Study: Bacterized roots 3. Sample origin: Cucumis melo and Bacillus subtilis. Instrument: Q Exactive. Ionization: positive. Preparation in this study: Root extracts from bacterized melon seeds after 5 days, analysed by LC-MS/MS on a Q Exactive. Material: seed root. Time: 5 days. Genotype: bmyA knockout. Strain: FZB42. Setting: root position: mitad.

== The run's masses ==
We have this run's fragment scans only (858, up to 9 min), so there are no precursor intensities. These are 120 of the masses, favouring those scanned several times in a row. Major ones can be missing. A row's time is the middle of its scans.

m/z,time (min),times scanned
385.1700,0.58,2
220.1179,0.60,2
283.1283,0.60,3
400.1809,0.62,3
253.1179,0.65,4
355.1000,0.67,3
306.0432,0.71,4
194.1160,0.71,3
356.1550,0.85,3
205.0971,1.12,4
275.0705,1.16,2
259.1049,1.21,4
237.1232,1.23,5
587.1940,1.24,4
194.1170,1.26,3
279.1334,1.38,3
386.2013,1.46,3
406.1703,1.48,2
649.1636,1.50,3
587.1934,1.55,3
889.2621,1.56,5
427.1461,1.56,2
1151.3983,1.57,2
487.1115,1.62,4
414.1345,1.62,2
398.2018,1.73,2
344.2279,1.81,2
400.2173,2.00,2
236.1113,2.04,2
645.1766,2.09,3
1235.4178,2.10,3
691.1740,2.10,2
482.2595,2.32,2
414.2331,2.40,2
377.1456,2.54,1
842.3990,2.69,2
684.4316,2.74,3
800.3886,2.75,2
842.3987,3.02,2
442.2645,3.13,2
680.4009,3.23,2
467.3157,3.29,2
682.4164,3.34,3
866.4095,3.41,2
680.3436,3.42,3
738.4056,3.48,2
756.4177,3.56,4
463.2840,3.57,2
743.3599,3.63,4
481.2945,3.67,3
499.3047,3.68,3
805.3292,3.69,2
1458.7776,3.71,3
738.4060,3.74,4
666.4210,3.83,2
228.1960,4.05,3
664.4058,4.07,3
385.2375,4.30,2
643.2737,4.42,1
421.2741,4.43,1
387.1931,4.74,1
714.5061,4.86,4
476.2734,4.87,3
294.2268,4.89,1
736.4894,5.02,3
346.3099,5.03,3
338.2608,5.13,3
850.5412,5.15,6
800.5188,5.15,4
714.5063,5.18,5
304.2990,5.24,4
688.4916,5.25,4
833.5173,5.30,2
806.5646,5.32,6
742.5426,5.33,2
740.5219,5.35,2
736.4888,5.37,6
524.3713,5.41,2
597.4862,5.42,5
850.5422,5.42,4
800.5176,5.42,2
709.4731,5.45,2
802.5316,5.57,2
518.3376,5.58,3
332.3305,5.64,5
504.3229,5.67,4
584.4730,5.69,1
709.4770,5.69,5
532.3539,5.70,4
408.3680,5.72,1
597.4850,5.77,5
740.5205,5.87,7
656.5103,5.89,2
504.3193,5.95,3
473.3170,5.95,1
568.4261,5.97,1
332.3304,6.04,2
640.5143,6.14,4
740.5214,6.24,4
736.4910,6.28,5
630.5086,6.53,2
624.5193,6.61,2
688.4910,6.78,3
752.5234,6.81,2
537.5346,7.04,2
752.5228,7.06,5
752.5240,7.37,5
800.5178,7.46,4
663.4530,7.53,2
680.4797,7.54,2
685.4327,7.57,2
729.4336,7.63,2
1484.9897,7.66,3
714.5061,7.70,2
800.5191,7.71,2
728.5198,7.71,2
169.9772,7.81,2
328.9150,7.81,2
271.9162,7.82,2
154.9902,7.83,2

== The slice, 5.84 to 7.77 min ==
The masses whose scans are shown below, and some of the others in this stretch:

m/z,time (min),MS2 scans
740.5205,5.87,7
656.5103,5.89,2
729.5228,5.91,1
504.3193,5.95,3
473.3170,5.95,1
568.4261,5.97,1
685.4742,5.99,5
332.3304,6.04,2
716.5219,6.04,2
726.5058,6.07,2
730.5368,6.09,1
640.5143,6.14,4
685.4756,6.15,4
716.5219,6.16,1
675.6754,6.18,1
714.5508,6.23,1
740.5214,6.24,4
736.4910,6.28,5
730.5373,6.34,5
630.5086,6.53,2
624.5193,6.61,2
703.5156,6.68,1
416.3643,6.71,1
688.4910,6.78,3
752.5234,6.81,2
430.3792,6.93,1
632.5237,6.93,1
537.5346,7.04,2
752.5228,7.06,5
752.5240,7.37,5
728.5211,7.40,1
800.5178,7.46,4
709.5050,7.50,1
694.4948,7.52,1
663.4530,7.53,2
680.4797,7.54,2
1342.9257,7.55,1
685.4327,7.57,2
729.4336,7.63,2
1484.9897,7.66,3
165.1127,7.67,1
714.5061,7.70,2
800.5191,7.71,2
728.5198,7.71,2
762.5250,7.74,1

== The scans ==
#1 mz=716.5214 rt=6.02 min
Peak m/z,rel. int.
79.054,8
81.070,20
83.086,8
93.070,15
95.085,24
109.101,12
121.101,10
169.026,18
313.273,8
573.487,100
C39H75NO8P+; most likely C39H71O8P as [M+NH4]+. No structure assigned. (p = 0.98).
Peak formulas, by exact mass: 79.054 C6H7+; 81.070 C6H9+; 83.086 C6H11+; 93.070 C7H9+; 95.085 C7H11+; 109.101 C8H13+; 121.101 C9H13+; 169.026 C4H10O5P+; 313.273 C19H37O3+; 573.487 C37H65O4+

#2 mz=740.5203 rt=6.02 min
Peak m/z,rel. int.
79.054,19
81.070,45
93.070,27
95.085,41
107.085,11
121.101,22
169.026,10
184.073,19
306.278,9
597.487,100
Best ion formula, uncertain: C41H75NO8P+. (p = 0.66).
Peak formulas, by exact mass: 79.054 C6H7+; 81.070 C6H9+; 93.070 C7H9+; 95.085 C7H11+; 107.085 C8H11+; 121.101 C9H13+; 169.026 C4H10O5P+; 184.073 C5H15NO4P+; 306.278 C20H36NO+

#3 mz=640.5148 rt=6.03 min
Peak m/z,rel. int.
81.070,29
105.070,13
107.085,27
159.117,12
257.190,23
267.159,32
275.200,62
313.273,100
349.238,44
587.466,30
Best ion formula, uncertain: C37H70NO7+.
Peak formulas, by exact mass: 81.070 C6H9+; 105.070 C8H9+; 107.085 C8H11+; 159.117 C12H15+; 257.190 C18H25O+; 267.159 C15H23O4+; 275.200 C18H27O2+; 313.273 C19H37O3+; 349.238 C21H33O4+; 587.466 C37H63O5+

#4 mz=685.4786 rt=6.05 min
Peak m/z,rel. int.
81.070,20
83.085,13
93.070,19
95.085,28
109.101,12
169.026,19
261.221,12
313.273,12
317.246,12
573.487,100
[M+H]+ of C38H69O8P; a weak lead is CCC=CCC=CCC=CCCCCCCCC(=O)OC(COC(=O)CCCCCCCCCCCCCCC)COP(=O)(O)OC or something close to it. (p = 0.56).
Peak formulas, by exact mass: 81.070 C6H9+; 83.085 C6H11+; 93.070 C7H9+; 95.085 C7H11+; 109.101 C8H13+; 169.026 C4H10O5P+; 261.221 C18H29O+; 313.273 C19H37O3+; 317.246 C21H33O2+; 573.487 C37H65O4+

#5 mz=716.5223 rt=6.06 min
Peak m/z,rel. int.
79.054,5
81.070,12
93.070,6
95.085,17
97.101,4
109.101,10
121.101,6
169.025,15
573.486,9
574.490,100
Best ion formula, uncertain: C39H75NO8P+.

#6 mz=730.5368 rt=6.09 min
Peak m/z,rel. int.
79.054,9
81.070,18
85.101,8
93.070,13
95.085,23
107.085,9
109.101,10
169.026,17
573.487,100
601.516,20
C40H77NO8P+; most likely C40H73O8P as [M+NH4]+. No structure assigned. (p = 0.95). Likely class: Glycerophospholipids.
Ranked candidates for C40H73O8P [M+NH4]+: 0.10 CCC=CCC=CCC=CCCCCCCCCCC(=O)OC(COC(=O)CCCCCCCCCCCCCCC)COP(=O)(O)OC; 0.05 CCC=CCC=CCC=CCCCCCCCC(=O)OC(COC(=O)CCCCCCCCCCCCCCC)COP(=O)(O)OCCC (in silico); 0.04 CCC=CCC=CCC=CCCCCCCCC(=O)OC(COC(=O)CCCCCCCCCCCCCCCCC)COP(=O)(O)OC; 0.81 not listed
Peak formulas, by exact mass: 79.054 C6H7+; 81.070 C6H9+; 85.101 C6H13+; 93.070 C7H9+; 95.085 C7H11+; 107.085 C8H11+; 109.101 C8H13+; 169.026 C4H10O5P+; 573.487 C37H65O4+; 601.516 C39H69O4+

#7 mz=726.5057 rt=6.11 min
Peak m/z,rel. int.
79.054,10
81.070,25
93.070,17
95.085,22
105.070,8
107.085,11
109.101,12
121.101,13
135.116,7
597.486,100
[M+NH4]+ of C40H69O8P; a weak lead is CCC=CCC=CCC=CCCCCCCCC(=O)OC(COC(=O)CCCCCCCC=CCC=CCCCCC)COP(=O)(O)OC or something close to it. (p = 0.66). Likely class: Glycerophospholipids.
Peak formulas, by exact mass: 79.054 C6H7+; 81.070 C6H9+; 93.070 C7H9+; 95.085 C7H11+; 105.070 C8H9+; 107.085 C8H11+; 109.101 C8H13+; 121.101 C9H13+; 135.116 C10H15+

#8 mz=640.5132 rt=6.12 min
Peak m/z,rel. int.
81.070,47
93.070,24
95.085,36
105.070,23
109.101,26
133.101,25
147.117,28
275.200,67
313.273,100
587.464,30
Best ion formula, uncertain: C37H70NO7+.
Peak formulas, by exact mass: 81.070 C6H9+; 93.070 C7H9+; 95.085 C7H11+; 105.070 C8H9+; 109.101 C8H13+; 133.101 C10H13+; 147.117 C11H15+; 275.200 C18H27O2+; 313.273 C19H37O3+; 587.464 C37H63O5+

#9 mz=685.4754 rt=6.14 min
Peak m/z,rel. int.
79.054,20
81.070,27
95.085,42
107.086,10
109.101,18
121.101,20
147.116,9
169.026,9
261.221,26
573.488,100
[M+H]+ of C38H69O8P; a weak lead is CCC=CCC=CCC=CCCCCCCCC(=O)OC(COC(=O)CCCCCCCCCCCCCCC)COP(=O)(O)OC or something close to it. (p = 0.55).
Peak formulas, by exact mass: 79.054 C6H7+; 81.070 C6H9+; 95.085 C7H11+; 107.086 C8H11+; 109.101 C8H13+; 121.101 C9H13+; 147.116 C11H15+; 169.026 C4H10O5P+; 261.221 C18H29O+; 573.488 C37H65O4+

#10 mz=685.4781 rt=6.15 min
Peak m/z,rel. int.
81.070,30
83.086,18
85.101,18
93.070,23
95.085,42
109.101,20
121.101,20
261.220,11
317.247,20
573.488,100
[M+H]+ of C38H69O8P; a weak lead is CCC=CCC=CCC=CCCCCCCCC(=O)OC(COC(=O)CCCCCCCCCCCCCCC)COP(=O)(O)OC or something close to it. (p = 0.56). Likely class: Glycerophospholipids.
Peak formulas, by exact mass: 81.070 C6H9+; 83.086 C6H11+; 85.101 C6H13+; 93.070 C7H9+; 95.085 C7H11+; 109.101 C8H13+; 121.101 C9H13+; 261.220 C18H29O+; 317.247 C21H33O2+; 573.488 C37H65O4+

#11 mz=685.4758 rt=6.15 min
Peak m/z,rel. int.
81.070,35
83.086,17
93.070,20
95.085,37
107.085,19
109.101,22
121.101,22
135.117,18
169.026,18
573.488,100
[M+H]+ of C38H69O8P; a weak lead is CCC=CCC=CCC=CCCCCCCCC(=O)OC(COC(=O)CCCCCCCCCCCCCCC)COP(=O)(O)OC or something close to it. (p = 0.56).
Peak formulas, by exact mass: 81.070 C6H9+; 83.086 C6H11+; 93.070 C7H9+; 95.085 C7H11+; 107.085 C8H11+; 109.101 C8H13+; 121.101 C9H13+; 135.117 C10H15+; 169.026 C4H10O5P+; 573.488 C37H65O4+

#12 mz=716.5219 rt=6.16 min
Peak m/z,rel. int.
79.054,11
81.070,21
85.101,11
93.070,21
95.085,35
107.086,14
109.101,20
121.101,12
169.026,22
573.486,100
C39H75NO8P+; most likely C39H71O8P as [M+NH4]+. No structure assigned. (p = 0.98).
Peak formulas, by exact mass: 79.054 C6H7+; 81.070 C6H9+; 85.101 C6H13+; 93.070 C7H9+; 95.085 C7H11+; 107.086 C8H11+; 109.101 C8H13+; 121.101 C9H13+; 169.026 C4H10O5P+; 573.486 C37H65O4+

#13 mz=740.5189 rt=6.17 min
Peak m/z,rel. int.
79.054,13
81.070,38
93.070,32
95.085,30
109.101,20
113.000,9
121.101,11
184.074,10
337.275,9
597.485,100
Best ion formula, uncertain: C41H75NO8P+. (p = 0.66).
Peak formulas, by exact mass: 79.054 C6H7+; 81.070 C6H9+; 93.070 C7H9+; 95.085 C7H11+; 109.101 C8H13+; 113.000 CH6O4P+; 121.101 C9H13+; 184.074 C5H15NO4P+

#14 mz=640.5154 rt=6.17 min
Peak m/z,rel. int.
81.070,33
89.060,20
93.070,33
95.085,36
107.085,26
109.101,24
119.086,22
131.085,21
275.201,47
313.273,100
Best ion formula, uncertain: C37H70NO7+.
Peak formulas, by exact mass: 81.070 C6H9+; 93.070 C7H9+; 95.085 C7H11+; 107.085 C8H11+; 109.101 C8H13+; 119.086 C9H11+; 131.085 C10H11+; 275.201 C18H27O2+; 313.273 C19H37O3+

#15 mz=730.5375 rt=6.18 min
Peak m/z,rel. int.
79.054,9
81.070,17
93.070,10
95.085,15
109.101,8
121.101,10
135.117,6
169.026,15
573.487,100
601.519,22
Best ion formula, uncertain: C40H77NO8P+. (p = 0.55).
Peak formulas, by exact mass: 79.054 C6H7+; 81.070 C6H9+; 93.070 C7H9+; 95.085 C7H11+; 109.101 C8H13+; 121.101 C9H13+; 135.117 C10H15+; 169.026 C4H10O5P+; 573.487 C37H65O4+; 601.519 C39H69O4+

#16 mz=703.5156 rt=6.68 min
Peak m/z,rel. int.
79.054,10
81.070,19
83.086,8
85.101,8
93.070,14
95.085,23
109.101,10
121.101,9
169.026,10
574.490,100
By mass alone: 121.101 C9H13+, 109.101 C8H13+, 95.085 C7H11+, 93.070 C7H9+, 85.101 C6H13+, 83.086 C6H11+, 81.070 C6H9+, 79.054 C6H7+. No confident formula. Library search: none.

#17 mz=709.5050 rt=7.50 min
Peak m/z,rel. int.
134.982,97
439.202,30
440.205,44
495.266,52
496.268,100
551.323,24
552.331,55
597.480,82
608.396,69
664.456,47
No confident formula. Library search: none.

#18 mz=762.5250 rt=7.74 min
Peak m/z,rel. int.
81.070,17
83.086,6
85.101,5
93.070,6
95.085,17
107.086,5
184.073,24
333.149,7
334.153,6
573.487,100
Best ion formula, uncertain: C40H77NO10P+. A better scan would help confirm this. (p = 0.89).
Peak formulas, by exact mass: 81.070 C6H9+; 83.086 C6H11+; 85.101 C6H13+; 93.070 C7H9+; 95.085 C7H11+; 107.086 C8H11+; 184.073 C5H15NO4P+; 333.149 C22H21O3+; 573.487 C37H65O4+

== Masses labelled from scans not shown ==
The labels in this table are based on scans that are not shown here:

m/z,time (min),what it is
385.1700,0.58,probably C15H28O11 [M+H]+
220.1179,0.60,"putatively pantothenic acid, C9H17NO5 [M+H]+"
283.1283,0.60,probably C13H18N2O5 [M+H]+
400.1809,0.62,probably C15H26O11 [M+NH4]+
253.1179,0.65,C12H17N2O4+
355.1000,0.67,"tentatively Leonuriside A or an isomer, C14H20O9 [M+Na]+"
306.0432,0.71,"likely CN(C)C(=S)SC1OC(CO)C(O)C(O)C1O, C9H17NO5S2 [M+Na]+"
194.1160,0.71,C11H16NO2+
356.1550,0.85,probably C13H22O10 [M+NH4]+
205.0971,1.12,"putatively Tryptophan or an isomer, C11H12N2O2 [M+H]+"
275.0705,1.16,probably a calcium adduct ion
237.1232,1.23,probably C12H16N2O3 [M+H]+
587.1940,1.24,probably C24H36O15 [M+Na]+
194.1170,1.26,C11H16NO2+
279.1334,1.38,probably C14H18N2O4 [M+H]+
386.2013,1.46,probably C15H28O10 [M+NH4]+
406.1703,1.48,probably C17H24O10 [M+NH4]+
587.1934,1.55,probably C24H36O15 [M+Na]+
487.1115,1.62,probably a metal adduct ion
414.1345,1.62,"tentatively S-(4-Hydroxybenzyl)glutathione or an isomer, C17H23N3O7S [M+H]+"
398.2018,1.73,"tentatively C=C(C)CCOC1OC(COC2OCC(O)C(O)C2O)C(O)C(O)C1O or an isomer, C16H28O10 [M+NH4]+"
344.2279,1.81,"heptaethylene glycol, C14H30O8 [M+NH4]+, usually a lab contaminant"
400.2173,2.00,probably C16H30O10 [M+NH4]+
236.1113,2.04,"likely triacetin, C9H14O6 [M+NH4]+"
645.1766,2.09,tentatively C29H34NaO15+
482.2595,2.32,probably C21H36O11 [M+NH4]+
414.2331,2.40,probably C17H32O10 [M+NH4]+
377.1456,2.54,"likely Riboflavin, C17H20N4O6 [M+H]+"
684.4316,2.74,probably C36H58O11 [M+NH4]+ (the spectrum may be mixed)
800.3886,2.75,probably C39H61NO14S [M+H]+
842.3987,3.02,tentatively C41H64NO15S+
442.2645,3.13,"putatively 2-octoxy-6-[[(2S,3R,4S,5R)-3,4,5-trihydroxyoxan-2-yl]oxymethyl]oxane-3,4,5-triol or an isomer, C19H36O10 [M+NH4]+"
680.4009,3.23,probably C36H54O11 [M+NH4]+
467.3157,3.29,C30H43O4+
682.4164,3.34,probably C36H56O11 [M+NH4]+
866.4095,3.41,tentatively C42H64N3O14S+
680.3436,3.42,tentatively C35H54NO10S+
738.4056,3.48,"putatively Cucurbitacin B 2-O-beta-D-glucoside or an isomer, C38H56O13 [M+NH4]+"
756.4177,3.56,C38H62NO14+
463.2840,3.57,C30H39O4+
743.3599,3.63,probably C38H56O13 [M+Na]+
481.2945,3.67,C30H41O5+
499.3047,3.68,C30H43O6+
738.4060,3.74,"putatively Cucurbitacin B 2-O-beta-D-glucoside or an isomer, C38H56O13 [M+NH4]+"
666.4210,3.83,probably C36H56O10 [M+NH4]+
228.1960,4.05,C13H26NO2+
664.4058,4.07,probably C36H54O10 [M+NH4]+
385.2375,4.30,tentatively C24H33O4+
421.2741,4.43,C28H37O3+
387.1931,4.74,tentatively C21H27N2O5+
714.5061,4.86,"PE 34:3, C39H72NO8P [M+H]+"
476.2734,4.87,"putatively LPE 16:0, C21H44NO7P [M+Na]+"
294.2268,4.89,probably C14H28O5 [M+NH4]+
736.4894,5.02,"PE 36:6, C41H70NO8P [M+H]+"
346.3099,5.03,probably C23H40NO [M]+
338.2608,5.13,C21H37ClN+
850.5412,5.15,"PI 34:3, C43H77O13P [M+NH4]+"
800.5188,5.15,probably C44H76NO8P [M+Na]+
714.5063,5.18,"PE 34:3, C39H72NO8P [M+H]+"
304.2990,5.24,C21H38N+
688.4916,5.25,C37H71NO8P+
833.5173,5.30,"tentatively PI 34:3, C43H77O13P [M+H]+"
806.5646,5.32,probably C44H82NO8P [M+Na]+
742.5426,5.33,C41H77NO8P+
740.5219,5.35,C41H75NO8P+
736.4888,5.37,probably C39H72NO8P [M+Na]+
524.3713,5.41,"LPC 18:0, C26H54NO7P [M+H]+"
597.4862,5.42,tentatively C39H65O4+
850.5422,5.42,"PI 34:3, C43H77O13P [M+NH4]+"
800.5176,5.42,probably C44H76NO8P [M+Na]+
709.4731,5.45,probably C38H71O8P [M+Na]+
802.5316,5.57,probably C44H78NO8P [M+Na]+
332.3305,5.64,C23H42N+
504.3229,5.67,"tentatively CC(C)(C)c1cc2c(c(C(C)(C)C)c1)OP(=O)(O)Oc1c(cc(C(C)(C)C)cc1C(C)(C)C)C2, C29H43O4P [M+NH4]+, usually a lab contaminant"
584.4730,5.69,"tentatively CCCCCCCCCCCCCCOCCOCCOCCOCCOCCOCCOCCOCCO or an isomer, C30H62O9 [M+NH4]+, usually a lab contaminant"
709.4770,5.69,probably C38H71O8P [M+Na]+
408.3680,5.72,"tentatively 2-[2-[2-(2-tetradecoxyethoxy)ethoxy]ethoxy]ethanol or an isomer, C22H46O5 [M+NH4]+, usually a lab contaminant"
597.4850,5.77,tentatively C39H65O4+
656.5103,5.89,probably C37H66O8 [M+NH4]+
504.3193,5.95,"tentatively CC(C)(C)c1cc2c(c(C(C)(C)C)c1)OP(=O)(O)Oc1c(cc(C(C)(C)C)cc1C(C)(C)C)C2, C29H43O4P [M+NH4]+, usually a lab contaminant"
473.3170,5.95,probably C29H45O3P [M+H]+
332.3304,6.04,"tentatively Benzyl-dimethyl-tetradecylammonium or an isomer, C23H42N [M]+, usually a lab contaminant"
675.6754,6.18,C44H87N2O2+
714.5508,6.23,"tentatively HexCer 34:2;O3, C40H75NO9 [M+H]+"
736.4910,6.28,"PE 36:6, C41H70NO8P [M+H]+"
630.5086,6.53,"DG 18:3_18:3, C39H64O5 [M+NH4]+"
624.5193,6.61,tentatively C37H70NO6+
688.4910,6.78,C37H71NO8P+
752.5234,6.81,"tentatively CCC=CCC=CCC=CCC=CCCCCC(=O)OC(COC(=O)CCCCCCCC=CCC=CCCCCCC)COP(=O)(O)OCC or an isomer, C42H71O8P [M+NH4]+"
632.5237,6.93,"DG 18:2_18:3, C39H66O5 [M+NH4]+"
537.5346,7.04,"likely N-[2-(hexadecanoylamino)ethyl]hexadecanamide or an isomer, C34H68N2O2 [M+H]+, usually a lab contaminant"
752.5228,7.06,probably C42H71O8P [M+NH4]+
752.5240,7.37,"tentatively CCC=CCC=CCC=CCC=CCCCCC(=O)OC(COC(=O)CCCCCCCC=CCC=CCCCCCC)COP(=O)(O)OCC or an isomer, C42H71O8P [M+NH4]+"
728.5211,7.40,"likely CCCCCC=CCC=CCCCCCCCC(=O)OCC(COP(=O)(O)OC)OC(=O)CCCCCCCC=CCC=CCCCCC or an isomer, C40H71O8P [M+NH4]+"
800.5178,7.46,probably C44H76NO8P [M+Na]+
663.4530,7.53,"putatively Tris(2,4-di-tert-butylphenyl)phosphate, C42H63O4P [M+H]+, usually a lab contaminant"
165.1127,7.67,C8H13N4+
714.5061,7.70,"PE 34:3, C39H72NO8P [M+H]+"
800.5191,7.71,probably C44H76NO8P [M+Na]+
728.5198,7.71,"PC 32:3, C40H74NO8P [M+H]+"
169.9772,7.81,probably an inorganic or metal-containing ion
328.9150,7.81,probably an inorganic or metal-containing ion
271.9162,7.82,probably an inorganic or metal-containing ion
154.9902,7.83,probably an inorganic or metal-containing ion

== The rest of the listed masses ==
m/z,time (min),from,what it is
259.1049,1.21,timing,probably [M+Na]+ of the molecule that gives 237.1232 (C12H16N2O3)
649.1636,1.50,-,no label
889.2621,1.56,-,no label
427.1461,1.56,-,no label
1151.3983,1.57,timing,probably [2M+Na]+ of the molecule that gives 587.1934 (C24H36O15)
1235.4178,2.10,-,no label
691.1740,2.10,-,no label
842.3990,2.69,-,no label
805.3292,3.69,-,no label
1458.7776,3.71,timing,probably [2M+NH4]+ of the molecule that gives 738.4060 (putatively Cucurbitacin B 2-O-beta-D-glucoside or an isomer)
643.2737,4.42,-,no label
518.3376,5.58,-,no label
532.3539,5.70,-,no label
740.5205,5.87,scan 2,tentatively C41H75NO8P+
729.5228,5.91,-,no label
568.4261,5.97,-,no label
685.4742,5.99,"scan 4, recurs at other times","tentatively CCC=CCC=CCC=CCCCCCCCC(=O)OC(COC(=O)CCCCCCCCCCCCCCC)COP(=O)(O)OC or an isomer, C38H69O8P [M+H]+ (perhaps background, or a peak's tail)"
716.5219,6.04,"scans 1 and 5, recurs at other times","probably C39H71O8P [M+NH4]+ (perhaps background, or a peak's tail)"
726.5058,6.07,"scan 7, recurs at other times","tentatively CCC=CCC=CCC=CCCCCCCCC(=O)OC(COC(=O)CCCCCCCC=CCC=CCCCCC)COP(=O)(O)OC or an isomer, C40H69O8P [M+NH4]+ (perhaps background, or a peak's tail)"
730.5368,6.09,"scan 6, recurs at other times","probably C40H73O8P [M+NH4]+ (perhaps background, or a peak's tail)"
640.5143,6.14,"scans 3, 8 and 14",tentatively C37H70NO7+
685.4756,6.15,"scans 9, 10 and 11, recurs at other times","tentatively CCC=CCC=CCC=CCCCCCCCC(=O)OC(COC(=O)CCCCCCCCCCCCCCC)COP(=O)(O)OC or an isomer, C38H69O8P [M+H]+ (perhaps background, or a peak's tail)"
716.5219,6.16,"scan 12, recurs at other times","probably C39H71O8P [M+NH4]+ (perhaps background, or a peak's tail)"
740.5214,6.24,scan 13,tentatively C41H75NO8P+
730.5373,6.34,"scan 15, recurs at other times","tentatively C40H77NO8P+ (perhaps background, or a peak's tail)"
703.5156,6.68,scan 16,no label
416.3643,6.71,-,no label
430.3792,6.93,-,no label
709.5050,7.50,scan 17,no label
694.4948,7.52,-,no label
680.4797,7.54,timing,"probably [M+NH4]+ of the molecule that gives 663.4530 (putatively Tris(2,4-di-tert-butylphenyl)phosphate), usually a lab contaminant"
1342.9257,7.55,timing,"probably [2M+NH4]+ of the molecule that gives 663.4530 (putatively Tris(2,4-di-tert-butylphenyl)phosphate), usually a lab contaminant"
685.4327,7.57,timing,"probably [M+Na]+ of the molecule that gives 663.4530 (putatively Tris(2,4-di-tert-butylphenyl)phosphate), usually a lab contaminant"
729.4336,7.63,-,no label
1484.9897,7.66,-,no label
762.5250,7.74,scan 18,tentatively C40H77NO10P+

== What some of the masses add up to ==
- At 1.23 min, 2 masses probably come from one molecule, C12H16N2O3: 237.1232 [M+H]+ and 259.1049 [M+Na]+.
- At 1.55 min, 2 masses probably come from one molecule, C24H36O15: 587.1934 [M+Na]+ and 1151.3983 [2M+Na]+.
- At 3.74 min, 2 masses probably come from one molecule, putatively Cucurbitacin B 2-O-beta-D-glucoside or an isomer (C38H56O13): 738.4060 [M+NH4]+ and 1458.7776 [2M+NH4]+.
- At 7.53 min, 4 masses probably come from one molecule, putatively Tris(2,4-di-tert-butylphenyl)phosphate (C42H63O4P), usually a lab contaminant: 663.4530 [M+H]+, 685.4327 [M+Na]+, 680.4797 [M+NH4]+ and 1342.9257 [2M+NH4]+.